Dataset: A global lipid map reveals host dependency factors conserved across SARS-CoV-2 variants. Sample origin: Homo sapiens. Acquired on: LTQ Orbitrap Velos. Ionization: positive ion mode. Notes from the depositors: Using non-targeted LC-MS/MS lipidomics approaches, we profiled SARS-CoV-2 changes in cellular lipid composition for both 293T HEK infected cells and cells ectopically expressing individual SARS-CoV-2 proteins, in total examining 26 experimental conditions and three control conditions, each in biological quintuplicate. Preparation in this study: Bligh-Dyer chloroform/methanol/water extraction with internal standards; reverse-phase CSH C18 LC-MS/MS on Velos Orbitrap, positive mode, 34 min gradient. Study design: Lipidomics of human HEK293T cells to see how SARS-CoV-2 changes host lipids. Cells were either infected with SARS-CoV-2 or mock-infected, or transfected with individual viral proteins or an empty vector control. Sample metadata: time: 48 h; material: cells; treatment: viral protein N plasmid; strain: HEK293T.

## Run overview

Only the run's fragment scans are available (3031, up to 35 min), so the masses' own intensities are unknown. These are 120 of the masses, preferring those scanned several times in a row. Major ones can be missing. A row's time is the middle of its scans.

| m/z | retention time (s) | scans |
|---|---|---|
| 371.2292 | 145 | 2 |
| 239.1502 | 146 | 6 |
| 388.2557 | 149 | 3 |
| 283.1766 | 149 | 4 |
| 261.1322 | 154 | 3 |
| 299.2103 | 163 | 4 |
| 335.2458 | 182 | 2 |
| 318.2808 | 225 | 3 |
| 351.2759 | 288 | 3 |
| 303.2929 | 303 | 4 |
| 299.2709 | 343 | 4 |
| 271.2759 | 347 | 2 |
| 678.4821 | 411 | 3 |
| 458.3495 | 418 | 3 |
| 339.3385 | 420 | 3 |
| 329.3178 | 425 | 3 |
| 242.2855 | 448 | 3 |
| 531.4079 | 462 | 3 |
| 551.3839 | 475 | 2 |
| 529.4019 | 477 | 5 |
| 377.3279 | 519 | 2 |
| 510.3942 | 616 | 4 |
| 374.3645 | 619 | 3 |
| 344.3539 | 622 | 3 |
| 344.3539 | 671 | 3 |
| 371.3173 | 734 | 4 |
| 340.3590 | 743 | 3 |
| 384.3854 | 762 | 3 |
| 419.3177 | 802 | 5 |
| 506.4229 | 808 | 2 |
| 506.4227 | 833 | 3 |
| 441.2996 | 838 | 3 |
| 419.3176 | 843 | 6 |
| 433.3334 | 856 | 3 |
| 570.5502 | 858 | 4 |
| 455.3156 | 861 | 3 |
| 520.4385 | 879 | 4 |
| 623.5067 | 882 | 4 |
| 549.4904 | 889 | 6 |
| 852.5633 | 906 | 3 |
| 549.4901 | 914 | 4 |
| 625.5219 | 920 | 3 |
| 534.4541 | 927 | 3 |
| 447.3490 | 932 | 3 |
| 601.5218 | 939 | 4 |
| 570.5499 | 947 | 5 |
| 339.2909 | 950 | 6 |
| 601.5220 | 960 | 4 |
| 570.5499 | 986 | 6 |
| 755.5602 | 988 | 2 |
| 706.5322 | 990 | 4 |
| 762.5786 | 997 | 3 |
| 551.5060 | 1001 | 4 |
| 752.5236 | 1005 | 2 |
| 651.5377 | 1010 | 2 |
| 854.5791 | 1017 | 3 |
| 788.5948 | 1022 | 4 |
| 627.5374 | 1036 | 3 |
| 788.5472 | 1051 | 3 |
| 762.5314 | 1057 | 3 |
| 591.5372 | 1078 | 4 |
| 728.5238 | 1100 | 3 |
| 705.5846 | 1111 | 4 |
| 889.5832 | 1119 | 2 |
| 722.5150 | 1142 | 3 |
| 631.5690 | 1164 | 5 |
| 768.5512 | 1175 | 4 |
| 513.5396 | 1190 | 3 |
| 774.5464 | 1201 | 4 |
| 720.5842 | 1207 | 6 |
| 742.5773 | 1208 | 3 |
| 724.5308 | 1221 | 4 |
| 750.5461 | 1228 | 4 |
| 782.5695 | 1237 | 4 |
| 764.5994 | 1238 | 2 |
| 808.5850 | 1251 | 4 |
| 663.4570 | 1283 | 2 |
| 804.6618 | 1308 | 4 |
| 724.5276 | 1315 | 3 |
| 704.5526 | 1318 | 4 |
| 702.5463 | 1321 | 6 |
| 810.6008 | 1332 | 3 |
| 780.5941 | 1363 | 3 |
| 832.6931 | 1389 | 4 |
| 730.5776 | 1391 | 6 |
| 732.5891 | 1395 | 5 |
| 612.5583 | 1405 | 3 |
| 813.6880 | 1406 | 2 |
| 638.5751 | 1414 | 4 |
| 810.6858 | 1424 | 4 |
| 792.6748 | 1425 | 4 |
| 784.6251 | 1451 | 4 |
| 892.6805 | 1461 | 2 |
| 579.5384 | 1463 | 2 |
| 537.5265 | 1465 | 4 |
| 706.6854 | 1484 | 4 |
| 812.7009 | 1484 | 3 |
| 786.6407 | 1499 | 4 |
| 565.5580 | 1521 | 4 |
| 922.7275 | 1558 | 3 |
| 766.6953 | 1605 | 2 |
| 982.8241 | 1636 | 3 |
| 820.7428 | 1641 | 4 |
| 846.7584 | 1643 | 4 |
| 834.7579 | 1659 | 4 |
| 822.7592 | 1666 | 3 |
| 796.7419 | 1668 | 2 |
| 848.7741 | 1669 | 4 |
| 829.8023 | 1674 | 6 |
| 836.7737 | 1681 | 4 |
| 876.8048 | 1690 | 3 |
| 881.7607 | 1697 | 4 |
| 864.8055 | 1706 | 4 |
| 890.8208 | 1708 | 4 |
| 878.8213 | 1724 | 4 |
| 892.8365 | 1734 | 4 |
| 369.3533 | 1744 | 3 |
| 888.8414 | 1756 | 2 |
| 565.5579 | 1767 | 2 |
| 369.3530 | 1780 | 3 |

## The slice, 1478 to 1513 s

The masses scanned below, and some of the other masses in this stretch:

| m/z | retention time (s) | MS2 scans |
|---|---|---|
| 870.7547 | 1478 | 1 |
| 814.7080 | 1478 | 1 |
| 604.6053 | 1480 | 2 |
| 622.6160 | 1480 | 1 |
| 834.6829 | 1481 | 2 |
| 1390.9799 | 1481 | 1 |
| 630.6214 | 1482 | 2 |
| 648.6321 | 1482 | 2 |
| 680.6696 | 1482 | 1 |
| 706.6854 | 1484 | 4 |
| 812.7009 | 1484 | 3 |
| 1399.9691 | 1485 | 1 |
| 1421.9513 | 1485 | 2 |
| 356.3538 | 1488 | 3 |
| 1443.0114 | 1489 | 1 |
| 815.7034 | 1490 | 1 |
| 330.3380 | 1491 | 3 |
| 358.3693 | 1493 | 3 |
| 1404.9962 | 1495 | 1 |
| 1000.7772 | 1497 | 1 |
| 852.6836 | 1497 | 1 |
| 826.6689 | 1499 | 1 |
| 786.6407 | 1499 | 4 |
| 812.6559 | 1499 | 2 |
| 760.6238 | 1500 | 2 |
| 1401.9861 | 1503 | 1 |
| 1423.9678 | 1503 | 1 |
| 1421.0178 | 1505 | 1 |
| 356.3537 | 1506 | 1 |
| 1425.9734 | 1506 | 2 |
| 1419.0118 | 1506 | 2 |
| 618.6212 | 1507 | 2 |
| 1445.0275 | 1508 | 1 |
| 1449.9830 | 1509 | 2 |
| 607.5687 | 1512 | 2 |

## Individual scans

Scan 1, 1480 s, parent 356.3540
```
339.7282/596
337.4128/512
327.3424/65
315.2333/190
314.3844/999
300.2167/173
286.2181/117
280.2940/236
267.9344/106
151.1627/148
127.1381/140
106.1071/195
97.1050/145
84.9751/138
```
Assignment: The ion is C22H46NO2+. Some main peaks are unassigned, so the spectrum may be mixed.

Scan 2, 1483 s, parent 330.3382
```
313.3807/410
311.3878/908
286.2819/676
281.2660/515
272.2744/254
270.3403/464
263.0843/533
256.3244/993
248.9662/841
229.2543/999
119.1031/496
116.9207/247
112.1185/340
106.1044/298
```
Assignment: The ion is C20H44NO2+. Some main peaks are unassigned, so the spectrum may be mixed.

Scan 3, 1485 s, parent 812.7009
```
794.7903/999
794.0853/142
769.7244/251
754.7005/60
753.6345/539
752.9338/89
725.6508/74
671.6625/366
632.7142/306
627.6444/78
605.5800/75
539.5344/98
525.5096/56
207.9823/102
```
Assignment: Tentative composition C48H94NO8+. Some main peaks are unassigned, so the spectrum may be mixed.

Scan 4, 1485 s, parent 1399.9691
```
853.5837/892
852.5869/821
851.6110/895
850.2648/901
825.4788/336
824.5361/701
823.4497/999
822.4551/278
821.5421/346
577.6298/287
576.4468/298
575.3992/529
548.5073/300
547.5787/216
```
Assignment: Tentative composition C77H141O17P2+. This ion alone may not settle the call. Some main peaks are unassigned, so the spectrum may be mixed.

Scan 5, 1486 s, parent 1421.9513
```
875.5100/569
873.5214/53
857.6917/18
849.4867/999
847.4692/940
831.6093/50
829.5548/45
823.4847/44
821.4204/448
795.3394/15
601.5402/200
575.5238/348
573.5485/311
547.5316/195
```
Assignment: Tentative composition C77H140NaO17P2+. This ion alone may not settle the call. Some main peaks are unassigned, so the spectrum may be mixed.

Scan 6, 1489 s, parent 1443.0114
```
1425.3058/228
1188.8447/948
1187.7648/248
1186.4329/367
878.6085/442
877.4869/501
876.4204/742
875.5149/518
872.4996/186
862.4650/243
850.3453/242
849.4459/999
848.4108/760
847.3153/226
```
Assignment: Tentative composition C79H146NO17P2+. Some main peaks are unassigned, so the spectrum may be mixed.

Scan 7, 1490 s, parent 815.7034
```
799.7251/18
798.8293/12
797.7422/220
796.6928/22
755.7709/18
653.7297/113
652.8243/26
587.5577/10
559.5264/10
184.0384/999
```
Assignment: A weak lead: SM 42:1;O2, C47H95N2O6P, [M+H]+. A better scan would help confirm this. Confidence 0.59.
Peak assignments: 184.0384 = C4H11NO5P+

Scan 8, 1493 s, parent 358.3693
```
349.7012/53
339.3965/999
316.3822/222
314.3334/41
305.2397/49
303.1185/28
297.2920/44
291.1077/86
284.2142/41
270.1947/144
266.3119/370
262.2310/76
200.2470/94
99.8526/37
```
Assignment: Tentative composition C22H48NO2+. Some main peaks are unassigned, so the spectrum may be mixed.

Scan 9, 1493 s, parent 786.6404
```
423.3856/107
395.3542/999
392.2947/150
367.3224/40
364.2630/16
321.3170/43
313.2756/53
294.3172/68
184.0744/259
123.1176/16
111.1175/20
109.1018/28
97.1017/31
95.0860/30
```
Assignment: A weak lead: PE O-40:2, C45H88NO7P, [M+H]+. Confidence 0.55.
Peak assignments: 423.3856 = C27H51O3+ | 395.3542 = C25H47O3+ | 392.2947 = C20H43NO4P+ | 367.3224 = C23H43O3+ | 321.3170 = C22H41O+ | 313.2756 = C19H37O3+ | 294.3172 = C20H40N+ | 184.0744 = C5H15NO4P+

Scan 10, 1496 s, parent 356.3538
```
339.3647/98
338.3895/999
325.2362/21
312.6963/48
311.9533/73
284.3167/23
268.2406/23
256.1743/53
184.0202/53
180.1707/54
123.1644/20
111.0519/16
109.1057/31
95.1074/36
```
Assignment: Tentative composition C22H46NO2+. Some main peaks are unassigned, so the spectrum may be mixed.

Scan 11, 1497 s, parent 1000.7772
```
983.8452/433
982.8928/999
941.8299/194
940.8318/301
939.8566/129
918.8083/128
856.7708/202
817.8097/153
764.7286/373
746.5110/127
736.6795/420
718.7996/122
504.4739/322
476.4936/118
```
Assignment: Tentative composition C60H107NO8P+. A better scan would help confirm this.

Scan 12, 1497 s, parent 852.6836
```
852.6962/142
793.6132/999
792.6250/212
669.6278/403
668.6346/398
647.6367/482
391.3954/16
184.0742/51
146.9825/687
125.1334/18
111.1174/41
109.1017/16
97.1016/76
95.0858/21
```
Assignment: Ion C48H96NNaO7P+, likely [M+Na]+ of C48H96NO7P; structure open. Confidence 0.76. Likely class: Glycerophospholipids.
Peak assignments: 793.6132 = C45H87NaO7P+ (loss of C3H9N) | 668.6346 = C43H83NNaO2+ | 647.6367 = C43H83O3+ | 146.9825 = C2H5NaO4P+ | 111.1174 = C8H15+ | 97.1016 = C7H13+

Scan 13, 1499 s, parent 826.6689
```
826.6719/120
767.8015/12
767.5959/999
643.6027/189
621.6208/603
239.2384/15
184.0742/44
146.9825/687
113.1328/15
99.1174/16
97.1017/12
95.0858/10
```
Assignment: Ion C46H94NNaO7P+, likely [M+Na]+ of C46H94NO7P; structure open. Confidence 0.78.
Peak assignments: 826.6719 = C46H94NNaO7P+ precursor | 767.5959 = C43H85NaO7P+ (loss of C3H9N) | 643.6027 = C41H80NaO3+ | 621.6208 = C41H81O3+ | 146.9825 = C2H5NaO4P+

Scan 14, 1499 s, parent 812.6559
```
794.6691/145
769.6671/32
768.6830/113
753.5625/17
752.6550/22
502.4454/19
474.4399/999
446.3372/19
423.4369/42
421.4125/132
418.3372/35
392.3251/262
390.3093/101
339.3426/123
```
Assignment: Tentative composition C47H91NO7P+.

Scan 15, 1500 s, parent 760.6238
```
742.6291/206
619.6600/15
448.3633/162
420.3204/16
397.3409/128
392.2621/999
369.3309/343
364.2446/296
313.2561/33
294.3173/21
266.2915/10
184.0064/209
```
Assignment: Tentative composition C43H87NO7P+. A better scan would help confirm this.

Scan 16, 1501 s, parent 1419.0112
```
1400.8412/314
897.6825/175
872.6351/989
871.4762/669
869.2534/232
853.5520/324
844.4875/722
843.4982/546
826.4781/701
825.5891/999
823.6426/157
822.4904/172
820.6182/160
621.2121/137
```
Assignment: Tentative composition C77H146NO17P2+. Some main peaks are unassigned, so the spectrum may be mixed.

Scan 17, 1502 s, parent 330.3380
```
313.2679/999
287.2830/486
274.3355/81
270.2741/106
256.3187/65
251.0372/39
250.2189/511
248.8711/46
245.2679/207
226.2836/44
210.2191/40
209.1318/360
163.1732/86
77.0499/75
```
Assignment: Tentative composition C20H44NO2+. Some main peaks are unassigned, so the spectrum may be mixed.

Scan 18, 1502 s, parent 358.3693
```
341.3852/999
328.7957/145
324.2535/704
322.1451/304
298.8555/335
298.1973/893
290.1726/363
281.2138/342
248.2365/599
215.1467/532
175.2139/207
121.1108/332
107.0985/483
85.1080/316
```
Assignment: Tentative composition C22H48NO2+. Some main peaks are unassigned, so the spectrum may be mixed.

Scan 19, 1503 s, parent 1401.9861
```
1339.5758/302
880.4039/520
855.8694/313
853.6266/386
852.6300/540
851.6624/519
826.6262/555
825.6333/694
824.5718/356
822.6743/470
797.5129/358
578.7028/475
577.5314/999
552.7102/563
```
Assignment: Tentative composition C77H143O17P2+. This ion alone may not settle the call. Some main peaks are unassigned, so the spectrum may be mixed.

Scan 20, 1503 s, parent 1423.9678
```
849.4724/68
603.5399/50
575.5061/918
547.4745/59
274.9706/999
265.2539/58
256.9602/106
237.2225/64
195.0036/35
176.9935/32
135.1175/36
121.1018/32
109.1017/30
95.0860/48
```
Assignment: A weak lead: CL 68:4, C77H142O17P2, [M+Na]+. Confidence 0.53.
Peak assignments: 274.9706 = C3H10NaO9P2+ | 265.2539 = C18H33O+ | 256.9602 = C3H8NaO8P2+ | 237.2225 = C16H29O+ | 95.0860 = C7H11+

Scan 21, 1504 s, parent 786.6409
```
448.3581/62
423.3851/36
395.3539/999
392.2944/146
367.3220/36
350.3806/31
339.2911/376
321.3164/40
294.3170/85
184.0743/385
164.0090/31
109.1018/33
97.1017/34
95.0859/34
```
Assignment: A weak lead: PE O-40:2, C45H88NO7P, [M+H]+. Confidence 0.62.
Peak assignments: 448.3581 = C24H51NO4P+ | 395.3539 = C25H47O3+ | 392.2944 = C20H43NO4P+ | 339.2911 = C21H39O3+ | 294.3170 = C20H40N+ | 184.0743 = C5H15NO4P+

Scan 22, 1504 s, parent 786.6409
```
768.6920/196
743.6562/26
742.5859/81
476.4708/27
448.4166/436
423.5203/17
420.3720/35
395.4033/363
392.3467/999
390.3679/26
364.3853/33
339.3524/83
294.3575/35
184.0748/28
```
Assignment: Tentative composition C45H89NO7P+. A better scan would help confirm this. Confidence 0.75.
Peak assignments: 448.4166 = C29H54NO2+

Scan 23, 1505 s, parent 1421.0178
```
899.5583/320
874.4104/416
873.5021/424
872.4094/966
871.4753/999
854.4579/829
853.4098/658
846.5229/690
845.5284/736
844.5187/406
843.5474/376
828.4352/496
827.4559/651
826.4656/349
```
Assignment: Tentative composition C77H146NO17P2+. The selected precursor is its M+2 isotope peak.

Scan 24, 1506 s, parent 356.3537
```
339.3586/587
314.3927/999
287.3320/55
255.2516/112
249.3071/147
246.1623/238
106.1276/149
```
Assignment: Tentative composition C22H46NO2+.

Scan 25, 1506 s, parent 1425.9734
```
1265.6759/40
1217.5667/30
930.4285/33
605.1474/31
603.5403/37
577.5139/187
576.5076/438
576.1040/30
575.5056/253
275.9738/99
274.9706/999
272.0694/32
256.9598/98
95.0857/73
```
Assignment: Tentative composition C77H142NaO17P2+. The selected precursor is its M+2 isotope peak. Confidence 0.71.

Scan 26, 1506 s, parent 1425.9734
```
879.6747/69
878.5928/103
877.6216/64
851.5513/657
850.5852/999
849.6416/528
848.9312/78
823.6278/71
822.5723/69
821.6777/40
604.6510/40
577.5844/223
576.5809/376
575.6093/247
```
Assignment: Tentative composition C77H142NaO17P2+. The selected precursor is its M+2 isotope peak.

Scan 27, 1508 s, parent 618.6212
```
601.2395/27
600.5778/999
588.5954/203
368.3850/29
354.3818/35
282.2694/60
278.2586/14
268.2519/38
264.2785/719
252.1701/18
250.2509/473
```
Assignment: Likely inorganic or metal-containing ion. Confidence 0.80.

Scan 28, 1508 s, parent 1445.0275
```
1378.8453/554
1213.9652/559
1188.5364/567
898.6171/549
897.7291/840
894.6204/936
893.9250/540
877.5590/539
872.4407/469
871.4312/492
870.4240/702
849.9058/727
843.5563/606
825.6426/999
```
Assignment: Tentative composition C79H148NO17P2+. Some main peaks are unassigned, so the spectrum may be mixed.

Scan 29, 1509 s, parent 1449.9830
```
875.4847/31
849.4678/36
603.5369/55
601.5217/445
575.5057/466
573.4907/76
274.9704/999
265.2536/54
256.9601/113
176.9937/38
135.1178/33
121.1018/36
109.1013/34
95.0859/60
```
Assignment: Tentative composition C79H144NaO17P2+. Confidence 0.64.
Peak assignments: 274.9704 = C3H10NaO9P2+ | 265.2536 = C18H33O+ | 256.9601 = C3H8NaO8P2+ | 95.0859 = C7H11+

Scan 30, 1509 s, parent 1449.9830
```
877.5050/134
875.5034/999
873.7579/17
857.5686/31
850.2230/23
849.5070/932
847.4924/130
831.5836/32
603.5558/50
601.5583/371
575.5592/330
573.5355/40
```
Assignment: Tentative composition C79H144NaO17P2+. This ion alone may not settle the call. Some main peaks are unassigned, so the spectrum may be mixed.

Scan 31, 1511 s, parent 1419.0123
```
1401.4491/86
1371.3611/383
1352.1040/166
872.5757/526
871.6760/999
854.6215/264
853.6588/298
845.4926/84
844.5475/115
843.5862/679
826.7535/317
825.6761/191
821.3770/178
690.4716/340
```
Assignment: Elutes with scan 20, and the two masses fit one molecule, C77H142O17P2, as [M+Na]+ there and [M+NH4]+ here. That would make the ion C77H146NO17P2+.

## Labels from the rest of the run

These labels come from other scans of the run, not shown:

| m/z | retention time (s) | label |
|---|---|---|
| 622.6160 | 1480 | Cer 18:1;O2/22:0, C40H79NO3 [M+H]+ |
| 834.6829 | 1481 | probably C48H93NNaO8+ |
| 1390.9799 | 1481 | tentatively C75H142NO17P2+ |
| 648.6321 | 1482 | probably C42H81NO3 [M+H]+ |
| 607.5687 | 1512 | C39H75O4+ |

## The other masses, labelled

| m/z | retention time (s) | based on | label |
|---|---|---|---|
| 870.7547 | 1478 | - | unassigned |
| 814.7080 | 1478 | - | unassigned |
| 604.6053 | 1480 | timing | probably [M+H-H2O]+ of the molecule that gives 622.6160 (Cer 18:1;O2/22:0) |
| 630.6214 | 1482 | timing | probably [M+H-H2O]+ of the molecule that gives 648.6321 (C42H81NO3) |
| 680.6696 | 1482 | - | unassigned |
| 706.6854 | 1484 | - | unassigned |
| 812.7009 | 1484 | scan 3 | tentatively C48H94NO8+ (the spectrum may be mixed) |
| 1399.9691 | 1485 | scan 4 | tentatively C77H141O17P2+ (the spectrum may be mixed) |
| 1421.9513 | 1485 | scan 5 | tentatively C77H140NaO17P2+ (the spectrum may be mixed) |
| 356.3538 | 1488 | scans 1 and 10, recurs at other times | probably C22H46NO2+ (the spectrum may be mixed) (perhaps background, or a peak's tail) |
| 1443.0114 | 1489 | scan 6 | tentatively C79H146NO17P2+ (the spectrum may be mixed) |
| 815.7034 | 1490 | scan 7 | tentatively SM 42:1;O2, C47H95N2O6P [M+H]+ |
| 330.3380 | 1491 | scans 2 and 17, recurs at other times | probably C20H44NO2+ (the spectrum may be mixed) (perhaps background, or a peak's tail) |
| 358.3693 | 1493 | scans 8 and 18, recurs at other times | tentatively C22H48NO2+ (the spectrum may be mixed) (perhaps background, or a peak's tail) |
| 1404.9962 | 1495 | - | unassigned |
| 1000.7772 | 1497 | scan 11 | tentatively C60H107NO8P+ |
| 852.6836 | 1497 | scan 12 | probably C48H96NO7P [M+Na]+ |
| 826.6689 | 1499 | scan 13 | probably C46H94NO7P [M+Na]+ |
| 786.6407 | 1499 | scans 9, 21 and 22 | tentatively PE O-40:2, C45H88NO7P [M+H]+ |
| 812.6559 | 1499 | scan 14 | tentatively C47H91NO7P+ |
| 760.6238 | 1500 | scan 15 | tentatively C43H87NO7P+ |
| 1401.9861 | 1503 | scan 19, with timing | probably [M+H]+ of the molecule that gives 1423.9678 (tentatively CL 68:4) |
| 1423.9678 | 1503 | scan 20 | tentatively CL 68:4, C77H142O17P2 [M+Na]+ |
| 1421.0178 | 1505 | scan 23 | perhaps an isotope peak of C77H146NO17P2+ |
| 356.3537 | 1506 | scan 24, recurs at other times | tentatively C22H46NO2+ (perhaps background, or a peak's tail) |
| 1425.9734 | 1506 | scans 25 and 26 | perhaps an isotope peak of C77H142NaO17P2+ |
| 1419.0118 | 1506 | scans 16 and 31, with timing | probably [M+NH4]+ of the molecule that gives 1423.9678 (tentatively CL 68:4) |
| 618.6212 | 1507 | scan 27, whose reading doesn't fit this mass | unassigned |
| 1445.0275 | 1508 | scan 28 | tentatively C79H148NO17P2+ (the spectrum may be mixed) |
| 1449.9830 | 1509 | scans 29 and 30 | tentatively C79H144NaO17P2+ |

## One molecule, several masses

- At 1480 s, 2 masses probably come from one molecule, Cer 18:1;O2/22:0 (C40H79NO3): 622.6160 [M+H]+ and 604.6053 [M+H-H2O]+.
- At 1482 s, 2 masses probably come from one molecule, C42H81NO3: 648.6321 [M+H]+ and 630.6214 [M+H-H2O]+.
- At 1503 s, 3 masses probably come from one molecule, tentatively CL 68:4 (C77H142O17P2): 1423.9678 [M+Na]+, 1401.9861 [M+H]+ and 1419.0118 [M+NH4]+.